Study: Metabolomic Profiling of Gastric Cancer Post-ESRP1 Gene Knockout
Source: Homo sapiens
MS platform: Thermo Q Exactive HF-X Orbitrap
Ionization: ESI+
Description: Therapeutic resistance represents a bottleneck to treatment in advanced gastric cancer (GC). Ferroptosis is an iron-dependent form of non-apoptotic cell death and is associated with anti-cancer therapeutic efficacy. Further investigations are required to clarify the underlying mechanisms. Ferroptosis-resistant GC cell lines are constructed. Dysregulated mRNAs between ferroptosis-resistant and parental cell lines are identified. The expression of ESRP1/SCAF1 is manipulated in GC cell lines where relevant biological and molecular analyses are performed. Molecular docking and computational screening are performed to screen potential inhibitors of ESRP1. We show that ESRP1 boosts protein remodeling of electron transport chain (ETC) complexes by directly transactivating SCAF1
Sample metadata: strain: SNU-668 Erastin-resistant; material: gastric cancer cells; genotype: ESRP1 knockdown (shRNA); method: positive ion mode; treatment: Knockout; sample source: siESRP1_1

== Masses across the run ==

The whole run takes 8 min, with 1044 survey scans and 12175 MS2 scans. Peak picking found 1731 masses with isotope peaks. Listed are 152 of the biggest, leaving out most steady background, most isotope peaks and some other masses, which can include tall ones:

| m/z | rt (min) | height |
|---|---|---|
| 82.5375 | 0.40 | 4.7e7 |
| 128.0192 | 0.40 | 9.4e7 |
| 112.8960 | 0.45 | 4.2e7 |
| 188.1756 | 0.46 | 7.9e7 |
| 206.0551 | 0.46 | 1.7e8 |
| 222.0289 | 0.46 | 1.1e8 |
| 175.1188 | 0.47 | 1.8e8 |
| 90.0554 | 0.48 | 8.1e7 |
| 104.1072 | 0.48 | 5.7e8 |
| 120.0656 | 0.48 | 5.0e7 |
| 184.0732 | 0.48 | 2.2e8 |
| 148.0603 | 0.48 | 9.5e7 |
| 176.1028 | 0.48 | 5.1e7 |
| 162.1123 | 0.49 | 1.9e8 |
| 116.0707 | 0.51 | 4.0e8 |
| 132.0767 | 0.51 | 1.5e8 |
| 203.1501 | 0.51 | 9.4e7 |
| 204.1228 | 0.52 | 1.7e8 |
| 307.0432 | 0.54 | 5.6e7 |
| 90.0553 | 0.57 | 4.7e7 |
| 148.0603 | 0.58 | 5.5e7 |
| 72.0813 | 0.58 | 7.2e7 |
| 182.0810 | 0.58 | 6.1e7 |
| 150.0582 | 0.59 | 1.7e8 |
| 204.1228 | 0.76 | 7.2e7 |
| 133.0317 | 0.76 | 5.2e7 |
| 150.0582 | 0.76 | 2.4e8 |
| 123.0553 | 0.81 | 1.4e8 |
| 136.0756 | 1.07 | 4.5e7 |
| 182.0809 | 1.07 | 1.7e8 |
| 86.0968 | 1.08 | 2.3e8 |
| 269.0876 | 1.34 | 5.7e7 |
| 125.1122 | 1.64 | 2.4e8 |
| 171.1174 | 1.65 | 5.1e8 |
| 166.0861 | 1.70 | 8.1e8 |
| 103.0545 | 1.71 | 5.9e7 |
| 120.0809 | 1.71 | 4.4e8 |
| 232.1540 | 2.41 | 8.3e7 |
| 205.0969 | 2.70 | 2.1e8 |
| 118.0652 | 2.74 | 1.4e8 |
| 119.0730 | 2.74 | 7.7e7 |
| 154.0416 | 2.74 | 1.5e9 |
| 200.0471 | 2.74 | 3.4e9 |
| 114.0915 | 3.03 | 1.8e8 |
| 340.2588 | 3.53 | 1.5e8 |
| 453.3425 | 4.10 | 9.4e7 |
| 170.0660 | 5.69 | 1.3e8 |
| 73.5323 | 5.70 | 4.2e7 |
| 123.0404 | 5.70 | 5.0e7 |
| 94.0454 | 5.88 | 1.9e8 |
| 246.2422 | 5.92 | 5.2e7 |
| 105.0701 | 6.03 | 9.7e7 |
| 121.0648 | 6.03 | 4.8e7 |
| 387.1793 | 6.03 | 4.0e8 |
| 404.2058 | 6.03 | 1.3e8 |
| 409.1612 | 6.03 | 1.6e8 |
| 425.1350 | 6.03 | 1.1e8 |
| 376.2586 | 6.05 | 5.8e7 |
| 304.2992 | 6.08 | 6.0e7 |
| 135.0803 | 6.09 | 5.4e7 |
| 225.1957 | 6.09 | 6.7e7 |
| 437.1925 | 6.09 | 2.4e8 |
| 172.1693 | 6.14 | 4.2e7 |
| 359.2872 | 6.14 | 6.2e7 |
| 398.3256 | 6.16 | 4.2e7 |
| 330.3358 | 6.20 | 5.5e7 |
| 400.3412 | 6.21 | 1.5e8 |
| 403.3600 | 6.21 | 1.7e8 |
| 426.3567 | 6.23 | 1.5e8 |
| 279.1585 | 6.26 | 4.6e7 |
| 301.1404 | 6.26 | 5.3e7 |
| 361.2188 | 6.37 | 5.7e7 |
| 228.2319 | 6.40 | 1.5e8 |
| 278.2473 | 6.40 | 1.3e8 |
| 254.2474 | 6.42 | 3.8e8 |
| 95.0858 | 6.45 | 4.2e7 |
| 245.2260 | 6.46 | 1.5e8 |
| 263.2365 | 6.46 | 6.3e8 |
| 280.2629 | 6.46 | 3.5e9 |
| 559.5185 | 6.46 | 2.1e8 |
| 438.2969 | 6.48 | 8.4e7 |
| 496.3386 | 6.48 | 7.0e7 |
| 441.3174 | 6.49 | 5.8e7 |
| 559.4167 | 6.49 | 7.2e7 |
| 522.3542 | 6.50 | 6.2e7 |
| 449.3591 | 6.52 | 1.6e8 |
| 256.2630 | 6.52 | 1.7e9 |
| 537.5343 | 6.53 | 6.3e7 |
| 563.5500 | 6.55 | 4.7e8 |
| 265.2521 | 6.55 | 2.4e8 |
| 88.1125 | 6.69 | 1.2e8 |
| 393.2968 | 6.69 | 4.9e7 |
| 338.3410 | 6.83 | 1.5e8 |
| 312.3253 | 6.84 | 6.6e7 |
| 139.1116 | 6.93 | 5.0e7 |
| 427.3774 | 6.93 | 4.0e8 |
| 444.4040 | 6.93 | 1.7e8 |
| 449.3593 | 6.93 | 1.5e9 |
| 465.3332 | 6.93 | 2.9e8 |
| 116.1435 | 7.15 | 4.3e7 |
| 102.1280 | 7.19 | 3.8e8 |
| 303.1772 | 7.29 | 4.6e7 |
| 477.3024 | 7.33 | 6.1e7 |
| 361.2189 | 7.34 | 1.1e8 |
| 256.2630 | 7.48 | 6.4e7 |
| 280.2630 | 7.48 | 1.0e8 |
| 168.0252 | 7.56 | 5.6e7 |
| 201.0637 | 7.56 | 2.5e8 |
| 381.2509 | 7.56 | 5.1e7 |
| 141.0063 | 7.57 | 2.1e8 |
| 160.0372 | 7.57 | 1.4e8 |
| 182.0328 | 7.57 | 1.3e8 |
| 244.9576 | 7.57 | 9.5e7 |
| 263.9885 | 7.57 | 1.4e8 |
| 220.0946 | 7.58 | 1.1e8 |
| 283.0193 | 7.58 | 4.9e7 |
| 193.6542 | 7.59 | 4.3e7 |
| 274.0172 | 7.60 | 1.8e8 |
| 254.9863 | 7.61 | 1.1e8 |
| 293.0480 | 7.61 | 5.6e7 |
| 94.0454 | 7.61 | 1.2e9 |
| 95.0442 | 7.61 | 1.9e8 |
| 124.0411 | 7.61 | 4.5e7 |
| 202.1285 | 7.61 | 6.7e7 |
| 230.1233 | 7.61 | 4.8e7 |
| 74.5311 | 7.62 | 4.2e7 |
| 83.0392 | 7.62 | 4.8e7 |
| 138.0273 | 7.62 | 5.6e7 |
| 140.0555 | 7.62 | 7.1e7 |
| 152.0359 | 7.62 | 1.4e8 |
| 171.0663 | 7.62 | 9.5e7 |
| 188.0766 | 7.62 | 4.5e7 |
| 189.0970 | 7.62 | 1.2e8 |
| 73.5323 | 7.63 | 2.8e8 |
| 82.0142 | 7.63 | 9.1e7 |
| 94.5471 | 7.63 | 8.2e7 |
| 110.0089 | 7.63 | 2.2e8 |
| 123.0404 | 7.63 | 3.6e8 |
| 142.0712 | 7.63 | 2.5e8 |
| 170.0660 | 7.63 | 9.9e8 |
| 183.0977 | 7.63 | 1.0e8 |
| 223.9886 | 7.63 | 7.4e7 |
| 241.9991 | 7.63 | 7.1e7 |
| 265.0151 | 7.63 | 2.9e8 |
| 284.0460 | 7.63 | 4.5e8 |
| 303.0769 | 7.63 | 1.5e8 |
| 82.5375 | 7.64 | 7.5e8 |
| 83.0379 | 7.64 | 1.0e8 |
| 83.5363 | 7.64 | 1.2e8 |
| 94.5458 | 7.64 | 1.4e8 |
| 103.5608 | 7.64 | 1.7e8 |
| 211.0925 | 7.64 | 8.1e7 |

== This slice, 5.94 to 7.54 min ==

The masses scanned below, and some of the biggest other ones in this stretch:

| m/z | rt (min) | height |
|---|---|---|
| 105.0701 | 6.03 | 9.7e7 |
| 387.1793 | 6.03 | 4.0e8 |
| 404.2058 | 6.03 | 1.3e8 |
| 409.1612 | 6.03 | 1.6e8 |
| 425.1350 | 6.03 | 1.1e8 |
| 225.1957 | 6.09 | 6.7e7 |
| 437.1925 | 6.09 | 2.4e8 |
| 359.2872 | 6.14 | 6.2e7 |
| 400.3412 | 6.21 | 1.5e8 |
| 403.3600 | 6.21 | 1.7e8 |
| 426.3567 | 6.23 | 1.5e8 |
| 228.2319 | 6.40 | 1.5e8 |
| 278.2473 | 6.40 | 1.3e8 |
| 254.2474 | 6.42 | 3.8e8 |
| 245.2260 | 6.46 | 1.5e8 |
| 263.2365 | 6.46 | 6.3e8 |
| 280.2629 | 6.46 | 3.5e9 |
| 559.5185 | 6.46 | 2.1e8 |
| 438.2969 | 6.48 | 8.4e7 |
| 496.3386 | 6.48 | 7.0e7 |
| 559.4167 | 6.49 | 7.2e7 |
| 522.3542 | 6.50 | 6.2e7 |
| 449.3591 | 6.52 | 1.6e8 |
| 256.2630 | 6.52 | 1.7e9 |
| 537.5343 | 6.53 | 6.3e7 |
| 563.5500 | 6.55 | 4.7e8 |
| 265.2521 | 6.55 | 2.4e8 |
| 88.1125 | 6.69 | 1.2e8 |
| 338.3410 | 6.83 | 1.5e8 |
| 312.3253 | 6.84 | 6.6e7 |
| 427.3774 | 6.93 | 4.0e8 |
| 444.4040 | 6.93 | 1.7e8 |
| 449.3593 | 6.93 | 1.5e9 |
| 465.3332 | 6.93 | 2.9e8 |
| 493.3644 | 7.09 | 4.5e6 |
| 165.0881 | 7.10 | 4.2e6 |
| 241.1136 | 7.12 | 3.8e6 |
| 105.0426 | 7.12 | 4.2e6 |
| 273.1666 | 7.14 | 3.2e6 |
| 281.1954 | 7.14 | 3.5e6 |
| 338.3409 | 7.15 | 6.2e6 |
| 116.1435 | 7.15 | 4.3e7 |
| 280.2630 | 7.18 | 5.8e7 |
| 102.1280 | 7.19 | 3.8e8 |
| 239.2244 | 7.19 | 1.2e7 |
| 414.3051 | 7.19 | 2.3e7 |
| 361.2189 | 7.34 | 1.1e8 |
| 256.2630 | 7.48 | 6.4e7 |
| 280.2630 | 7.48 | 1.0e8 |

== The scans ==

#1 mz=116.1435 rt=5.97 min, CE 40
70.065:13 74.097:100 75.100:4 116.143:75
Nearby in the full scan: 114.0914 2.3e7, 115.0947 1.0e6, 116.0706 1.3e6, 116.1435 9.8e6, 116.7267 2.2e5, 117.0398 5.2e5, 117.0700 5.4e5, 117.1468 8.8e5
Likely formula C7H17N ([M+H]+, ion C7H18N+). Confidence 0.89. Class: Organonitrogen compounds.
Assigned peaks:
- m/z 74.097 C4H12N+
- m/z 116.143 C7H18N+ precursor
Candidates for C7H17N [M+H]+, with the chance of each:
- 0.17 Butylisopropylamine, CCCCNC(C)C
- 0.03 methanidyl(dipropyl)azanium, [CH2-][NH+](CCC)CCC
- 0.80 other

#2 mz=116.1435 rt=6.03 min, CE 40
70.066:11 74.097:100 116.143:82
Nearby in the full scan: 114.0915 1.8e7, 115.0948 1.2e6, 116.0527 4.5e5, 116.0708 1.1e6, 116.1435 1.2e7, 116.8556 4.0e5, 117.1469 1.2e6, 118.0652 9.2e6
Likely formula C7H17N ([M+H]+, ion C7H18N+). Confidence 0.88.
Assigned peaks:
- m/z 74.097 C4H12N+
- m/z 116.143 C7H18N+ precursor

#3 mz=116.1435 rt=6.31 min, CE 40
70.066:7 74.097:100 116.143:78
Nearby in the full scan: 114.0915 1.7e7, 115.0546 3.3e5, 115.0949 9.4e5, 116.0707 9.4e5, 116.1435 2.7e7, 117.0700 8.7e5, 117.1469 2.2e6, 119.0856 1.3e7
Likely formula C7H17N ([M+H]+, ion C7H18N+). Confidence 0.89. Class: Organonitrogen compounds.
Assigned peaks:
- m/z 74.097 C4H12N+
- m/z 116.143 C7H18N+ precursor
Candidates for C7H17N [M+H]+, with the chance of each:
- 0.17 Butylisopropylamine, CCCCNC(C)C
- 0.03 methanidyl(dipropyl)azanium, [CH2-][NH+](CCC)CCC
- 0.80 other

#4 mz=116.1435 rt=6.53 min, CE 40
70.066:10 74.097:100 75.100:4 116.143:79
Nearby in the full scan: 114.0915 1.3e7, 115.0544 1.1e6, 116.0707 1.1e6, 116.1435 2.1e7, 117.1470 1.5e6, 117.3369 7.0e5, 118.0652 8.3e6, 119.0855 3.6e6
Likely formula C7H17N ([M+H]+, ion C7H18N+). Confidence 0.89.
Assigned peaks:
- m/z 74.097 C4H12N+
- m/z 116.143 C7H18N+ precursor
Candidates for C7H17N [M+H]+, with the chance of each:
- 0.17 Butylisopropylamine, CCCCNC(C)C
- 0.03 methanidyl(dipropyl)azanium, [CH2-][NH+](CCC)CCC
- 0.80 other

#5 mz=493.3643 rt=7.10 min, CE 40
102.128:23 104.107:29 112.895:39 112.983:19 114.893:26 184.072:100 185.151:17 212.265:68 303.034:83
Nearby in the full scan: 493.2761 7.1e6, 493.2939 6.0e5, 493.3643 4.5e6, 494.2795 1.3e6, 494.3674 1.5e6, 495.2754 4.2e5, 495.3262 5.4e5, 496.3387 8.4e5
Small ions: 104.107 C5H14NO+, 102.128 C6H16N+. Possible markers: 104.107 (choline). The spectrum may be mixed.

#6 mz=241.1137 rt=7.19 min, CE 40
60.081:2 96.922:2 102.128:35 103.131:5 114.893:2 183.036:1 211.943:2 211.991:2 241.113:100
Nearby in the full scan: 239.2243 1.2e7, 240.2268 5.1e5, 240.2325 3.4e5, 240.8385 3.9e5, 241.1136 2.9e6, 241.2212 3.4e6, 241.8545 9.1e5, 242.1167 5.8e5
Small ions: 60.081 C3H10N+. The spectrum may be mixed.

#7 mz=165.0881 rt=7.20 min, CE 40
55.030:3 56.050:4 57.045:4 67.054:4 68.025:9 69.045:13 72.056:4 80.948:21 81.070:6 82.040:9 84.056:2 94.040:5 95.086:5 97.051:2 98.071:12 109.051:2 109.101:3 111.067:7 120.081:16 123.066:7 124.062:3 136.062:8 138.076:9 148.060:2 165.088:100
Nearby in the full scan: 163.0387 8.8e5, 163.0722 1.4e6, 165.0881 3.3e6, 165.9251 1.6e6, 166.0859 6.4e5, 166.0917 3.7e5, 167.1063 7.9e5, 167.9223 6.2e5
Best ion formula, uncertain: C6H9N6+. The call may need more than this one scan. Confidence 0.83.
Assigned peaks:
- m/z 55.030 C2H3N2+
- m/z 56.050 C3H6N+
- m/z 57.045 C2H5N2+
- m/z 69.045 C3H5N2+
- m/z 82.040 C3H4N3+
- m/z 84.056 C3H6N3+
- m/z 94.040 C4H4N3+
- m/z 98.071 C4H8N3+
- m/z 109.051 C4H5N4+
- m/z 111.067 C4H7N4+
- m/z 123.066 C5H7N4+
- m/z 136.062 C5H6N5+
- m/z 165.088 C6H9N6+ precursor

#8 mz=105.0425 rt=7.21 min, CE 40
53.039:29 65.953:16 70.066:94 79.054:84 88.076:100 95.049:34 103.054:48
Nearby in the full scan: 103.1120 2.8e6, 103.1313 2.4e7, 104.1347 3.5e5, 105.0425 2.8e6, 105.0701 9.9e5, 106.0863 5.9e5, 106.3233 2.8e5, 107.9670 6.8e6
Small ions: 53.039 C4H5+.

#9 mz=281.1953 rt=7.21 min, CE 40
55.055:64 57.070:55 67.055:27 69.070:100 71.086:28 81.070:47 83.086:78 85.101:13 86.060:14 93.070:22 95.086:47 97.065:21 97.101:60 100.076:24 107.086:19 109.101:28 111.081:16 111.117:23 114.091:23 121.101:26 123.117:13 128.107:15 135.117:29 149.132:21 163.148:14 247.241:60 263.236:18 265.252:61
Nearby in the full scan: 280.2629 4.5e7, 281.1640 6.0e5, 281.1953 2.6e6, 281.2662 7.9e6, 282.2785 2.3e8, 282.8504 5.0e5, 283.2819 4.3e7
Best ion formula, uncertain: C13H29O6+. Confidence 0.65. The spectrum may be mixed.
Assigned peaks:
- m/z 55.055 C4H7+
- m/z 57.070 C4H9+
- m/z 67.055 C5H7+
- m/z 69.070 C5H9+
- m/z 71.086 C5H11+
- m/z 81.070 C6H9+
- m/z 83.086 C6H11+
- m/z 85.101 C6H13+
- m/z 93.070 C7H9+
- m/z 95.086 C7H11+
- m/z 97.065 C6H9O+
- m/z 97.101 C7H13+
- m/z 107.086 C8H11+
- m/z 109.101 C8H13+
- m/z 111.081 C7H11O+
- m/z 111.117 C8H15+
- m/z 121.101 C9H13+
- m/z 123.117 C9H15+
- m/z 135.117 C10H15+
- m/z 149.132 C11H17+
- m/z 163.148 C12H19+

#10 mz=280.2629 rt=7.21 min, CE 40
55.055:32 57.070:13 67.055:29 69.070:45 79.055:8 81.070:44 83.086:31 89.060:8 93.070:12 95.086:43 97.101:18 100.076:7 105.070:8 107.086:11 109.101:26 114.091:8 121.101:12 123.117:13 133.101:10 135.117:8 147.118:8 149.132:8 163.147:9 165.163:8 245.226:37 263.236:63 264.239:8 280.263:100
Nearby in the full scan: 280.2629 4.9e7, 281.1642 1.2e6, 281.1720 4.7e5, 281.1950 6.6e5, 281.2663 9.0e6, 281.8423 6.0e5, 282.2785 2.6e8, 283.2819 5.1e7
Composition C18H34NO+; not identified further. Confidence 1.00.
Assigned peaks:
- m/z 55.055 C4H7+
- m/z 57.070 C4H9+
- m/z 67.055 C5H7+
- m/z 69.070 C5H9+
- m/z 79.055 C6H7+
- m/z 81.070 C6H9+
- m/z 83.086 C6H11+
- m/z 93.070 C7H9+
- m/z 95.086 C7H11+
- m/z 97.101 C7H13+
- m/z 100.076 C5H10NO+
- m/z 105.070 C8H9+
- m/z 107.086 C8H11+
- m/z 109.101 C8H13+
- m/z 114.091 C6H12NO+
- m/z 121.101 C9H13+
- m/z 123.117 C9H15+
- m/z 133.101 C10H13+
- m/z 135.117 C10H15+
- m/z 149.132 C11H17+
- m/z 163.147 C12H19+
- m/z 165.163 C12H21+
- m/z 245.226 C18H29+
- m/z 280.263 C18H34NO+ precursor

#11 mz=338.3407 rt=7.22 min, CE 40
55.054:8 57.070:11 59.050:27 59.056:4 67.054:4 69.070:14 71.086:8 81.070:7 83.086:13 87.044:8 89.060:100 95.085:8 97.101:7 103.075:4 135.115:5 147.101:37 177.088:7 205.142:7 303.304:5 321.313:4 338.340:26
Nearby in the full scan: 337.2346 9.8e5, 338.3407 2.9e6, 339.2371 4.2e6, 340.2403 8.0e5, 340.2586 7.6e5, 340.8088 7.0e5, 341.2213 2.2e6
Composition C22H44NO+; not identified further. Much of the strong signal is not assigned to this ion.

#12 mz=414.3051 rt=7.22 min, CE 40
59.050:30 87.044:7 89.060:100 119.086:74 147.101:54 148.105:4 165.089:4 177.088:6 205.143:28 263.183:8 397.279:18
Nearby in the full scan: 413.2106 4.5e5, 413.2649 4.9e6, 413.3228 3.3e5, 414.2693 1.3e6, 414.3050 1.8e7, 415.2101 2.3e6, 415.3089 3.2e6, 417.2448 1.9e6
Likely formula C19H40O8 ([M+NH4]+, ion C19H44NO8+). Confidence 0.77.
Assigned peaks:
- m/z 59.050 C3H7O+
- m/z 87.044 C4H7O2+
- m/z 89.060 C4H9O2+
- m/z 119.086 C9H11+
- m/z 147.101 C7H15O3+
- m/z 205.143 C10H21O4+
- m/z 397.279 C19H41O8+

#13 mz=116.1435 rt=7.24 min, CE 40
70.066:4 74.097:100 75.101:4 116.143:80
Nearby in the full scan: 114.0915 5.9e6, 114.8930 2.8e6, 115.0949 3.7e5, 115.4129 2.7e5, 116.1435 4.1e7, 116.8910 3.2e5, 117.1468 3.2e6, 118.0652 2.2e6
Likely formula C7H17N ([M+H]+, ion C7H18N+). Confidence 0.89.
Assigned peaks:
- m/z 74.097 C4H12N+
- m/z 116.143 C7H18N+ precursor
Candidates for C7H17N [M+H]+, with the chance of each:
- 0.17 Butylisopropylamine, CCCCNC(C)C
- 0.03 methanidyl(dipropyl)azanium, [CH2-][NH+](CCC)CCC
- 0.80 other

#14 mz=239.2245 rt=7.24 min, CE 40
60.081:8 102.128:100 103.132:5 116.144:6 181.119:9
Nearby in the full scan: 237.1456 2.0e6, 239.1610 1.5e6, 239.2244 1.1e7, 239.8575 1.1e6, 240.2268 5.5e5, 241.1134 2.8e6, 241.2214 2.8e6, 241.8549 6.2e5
Small ions: 116.144 C7H18N+, 102.128 C6H16N+, 60.081 C3H10N+.

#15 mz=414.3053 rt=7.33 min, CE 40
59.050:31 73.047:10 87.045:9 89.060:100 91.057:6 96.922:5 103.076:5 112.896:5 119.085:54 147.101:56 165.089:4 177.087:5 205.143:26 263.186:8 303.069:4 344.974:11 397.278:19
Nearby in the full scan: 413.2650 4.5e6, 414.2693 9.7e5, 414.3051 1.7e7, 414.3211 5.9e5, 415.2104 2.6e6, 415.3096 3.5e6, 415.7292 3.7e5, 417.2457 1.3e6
Likely formula C19H40O8 ([M+NH4]+, ion C19H44NO8+). Confidence 0.76.
Assigned peaks:
- m/z 59.050 C3H7O+
- m/z 87.045 C4H7O2+
- m/z 89.060 C4H9O2+
- m/z 103.076 C5H11O2+
- m/z 119.085 C9H11+
- m/z 147.101 C7H15O3+
- m/z 205.143 C10H21O4+

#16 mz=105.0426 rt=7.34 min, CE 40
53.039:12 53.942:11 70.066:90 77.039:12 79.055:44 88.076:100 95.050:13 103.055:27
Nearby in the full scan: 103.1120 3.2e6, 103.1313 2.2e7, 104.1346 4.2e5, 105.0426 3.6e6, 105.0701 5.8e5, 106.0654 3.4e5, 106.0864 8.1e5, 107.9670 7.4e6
Unassigned.

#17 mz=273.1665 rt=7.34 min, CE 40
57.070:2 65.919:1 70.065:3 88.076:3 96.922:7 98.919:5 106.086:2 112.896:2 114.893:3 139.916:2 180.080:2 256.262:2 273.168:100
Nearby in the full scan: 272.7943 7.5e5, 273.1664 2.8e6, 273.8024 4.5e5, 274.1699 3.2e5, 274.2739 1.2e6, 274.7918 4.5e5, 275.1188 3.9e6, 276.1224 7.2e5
Small ions: 106.086 C4H12NO2+, 70.065 C4H8N+, 57.070 C4H9+. Possible markers: 70.065 (proline immonium).

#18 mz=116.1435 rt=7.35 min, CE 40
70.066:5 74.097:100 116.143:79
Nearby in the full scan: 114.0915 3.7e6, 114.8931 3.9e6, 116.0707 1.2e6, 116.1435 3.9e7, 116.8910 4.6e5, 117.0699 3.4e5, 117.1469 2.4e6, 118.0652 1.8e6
Likely formula C7H17N ([M+H]+, ion C7H18N+). Confidence 0.89.
Assigned peaks:
- m/z 74.097 C4H12N+
- m/z 116.143 C7H18N+ precursor
Candidates for C7H17N [M+H]+, with the chance of each:
- 0.17 Butylisopropylamine, CCCCNC(C)C
- 0.03 methanidyl(dipropyl)azanium, [CH2-][NH+](CCC)CCC
- 0.80 other

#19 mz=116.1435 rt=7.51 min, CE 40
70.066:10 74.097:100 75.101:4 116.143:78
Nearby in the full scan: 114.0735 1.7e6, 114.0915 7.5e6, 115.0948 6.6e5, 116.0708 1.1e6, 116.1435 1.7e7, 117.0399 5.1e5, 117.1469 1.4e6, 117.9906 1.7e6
Likely formula C7H17N ([M+H]+, ion C7H18N+). Confidence 0.89. Class: Organonitrogen compounds.
Assigned peaks:
- m/z 74.097 C4H12N+
- m/z 116.143 C7H18N+ precursor
Candidates for C7H17N [M+H]+, with the chance of each:
- 0.17 Butylisopropylamine, CCCCNC(C)C
- 0.03 methanidyl(dipropyl)azanium, [CH2-][NH+](CCC)CCC
- 0.80 other

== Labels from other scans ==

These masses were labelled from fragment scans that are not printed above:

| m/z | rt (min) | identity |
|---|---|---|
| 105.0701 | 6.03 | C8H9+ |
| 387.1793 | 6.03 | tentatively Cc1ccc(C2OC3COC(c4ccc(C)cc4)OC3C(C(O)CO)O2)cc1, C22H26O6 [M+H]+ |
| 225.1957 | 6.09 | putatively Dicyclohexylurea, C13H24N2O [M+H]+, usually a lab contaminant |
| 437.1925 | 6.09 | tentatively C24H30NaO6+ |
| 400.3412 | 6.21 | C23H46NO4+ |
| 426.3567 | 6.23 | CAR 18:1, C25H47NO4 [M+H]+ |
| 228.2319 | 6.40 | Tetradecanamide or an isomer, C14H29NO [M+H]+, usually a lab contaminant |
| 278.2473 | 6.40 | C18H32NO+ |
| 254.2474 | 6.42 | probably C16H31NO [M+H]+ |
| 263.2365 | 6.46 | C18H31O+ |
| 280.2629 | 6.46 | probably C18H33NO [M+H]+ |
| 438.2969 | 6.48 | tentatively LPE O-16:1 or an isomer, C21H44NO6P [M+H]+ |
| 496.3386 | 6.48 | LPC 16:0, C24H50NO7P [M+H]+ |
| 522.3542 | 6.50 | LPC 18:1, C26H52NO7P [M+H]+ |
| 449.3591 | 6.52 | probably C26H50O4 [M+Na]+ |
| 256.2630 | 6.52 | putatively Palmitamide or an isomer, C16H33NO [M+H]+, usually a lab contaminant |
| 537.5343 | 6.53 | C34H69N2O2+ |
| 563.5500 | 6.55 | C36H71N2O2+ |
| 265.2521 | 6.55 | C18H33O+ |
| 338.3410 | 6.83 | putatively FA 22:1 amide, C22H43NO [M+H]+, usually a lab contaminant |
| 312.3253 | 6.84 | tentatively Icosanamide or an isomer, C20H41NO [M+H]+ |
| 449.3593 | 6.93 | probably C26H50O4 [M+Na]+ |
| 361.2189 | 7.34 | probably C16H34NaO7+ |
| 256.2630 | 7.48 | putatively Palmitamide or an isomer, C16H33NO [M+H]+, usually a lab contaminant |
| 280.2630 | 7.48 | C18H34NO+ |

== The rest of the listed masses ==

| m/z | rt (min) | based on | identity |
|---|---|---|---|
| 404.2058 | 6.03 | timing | probably [M+NH4]+ of the molecule that gives 387.1793 (C22H26O6) |
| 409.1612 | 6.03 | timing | probably [M+Na]+ of the molecule that gives 387.1793 (C22H26O6) |
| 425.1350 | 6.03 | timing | probably [M+K]+ of the molecule that gives 387.1793 (C22H26O6) |
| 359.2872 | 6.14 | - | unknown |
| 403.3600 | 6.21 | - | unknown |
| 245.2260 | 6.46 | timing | probably [M+H-H2O]+ of the molecule that gives 263.2365 (C18H30O) |
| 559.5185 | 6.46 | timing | probably [2M+H]+ of the molecule that gives 280.2629 (C18H33NO) |
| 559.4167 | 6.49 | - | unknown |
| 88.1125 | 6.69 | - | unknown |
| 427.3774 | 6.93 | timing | probably [M+H]+ of the molecule that gives 449.3593 (C26H50O4) |
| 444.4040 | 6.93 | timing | probably [M+NH4]+ of the molecule that gives 449.3593 (C26H50O4) |
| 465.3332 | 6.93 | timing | probably [M+K]+ of the molecule that gives 449.3593 (C26H50O4) |
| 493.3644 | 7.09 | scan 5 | unknown |
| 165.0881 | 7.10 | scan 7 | tentatively C6H9N6+ |
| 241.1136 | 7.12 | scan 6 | unknown |
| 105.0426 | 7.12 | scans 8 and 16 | unknown |
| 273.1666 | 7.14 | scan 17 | unknown |
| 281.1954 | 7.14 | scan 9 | tentatively C13H29O6+ (the spectrum may be mixed) |
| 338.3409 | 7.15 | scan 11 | probably C22H44NO+ (the spectrum may be mixed) |
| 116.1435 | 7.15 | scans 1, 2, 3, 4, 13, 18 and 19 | probably C7H17N [M+H]+ |
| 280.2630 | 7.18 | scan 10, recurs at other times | C18H34NO+ (perhaps background, or a peak's tail) |
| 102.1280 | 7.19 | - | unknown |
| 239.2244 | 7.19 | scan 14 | unknown |
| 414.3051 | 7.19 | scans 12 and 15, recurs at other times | probably C19H40O8 [M+NH4]+ (perhaps background, or a peak's tail) |

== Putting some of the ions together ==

- At 6.03 min, 4 masses probably come from one molecule, tentatively Cc1ccc(C2OC3COC(c4ccc(C)cc4)OC3C(C(O)CO)O2)cc1 (C22H26O6): 387.1793 [M+H]+, 409.1612 [M+Na]+, 404.2058 [M+NH4]+ and 425.1350 [M+K]+.
- At 6.46 min, 2 masses probably come from one molecule, C18H33NO: 280.2629 [M+H]+ and 559.5185 [2M+H]+.
- At 6.46 min, 2 masses probably come from one molecule, C18H30O: 263.2365 [M+H]+ and 245.2260 [M+H-H2O]+.
- At 6.93 min, 4 masses probably come from one molecule, C26H50O4: 449.3593 [M+Na]+, 427.3774 [M+H]+, 444.4040 [M+NH4]+ and 465.3332 [M+K]+.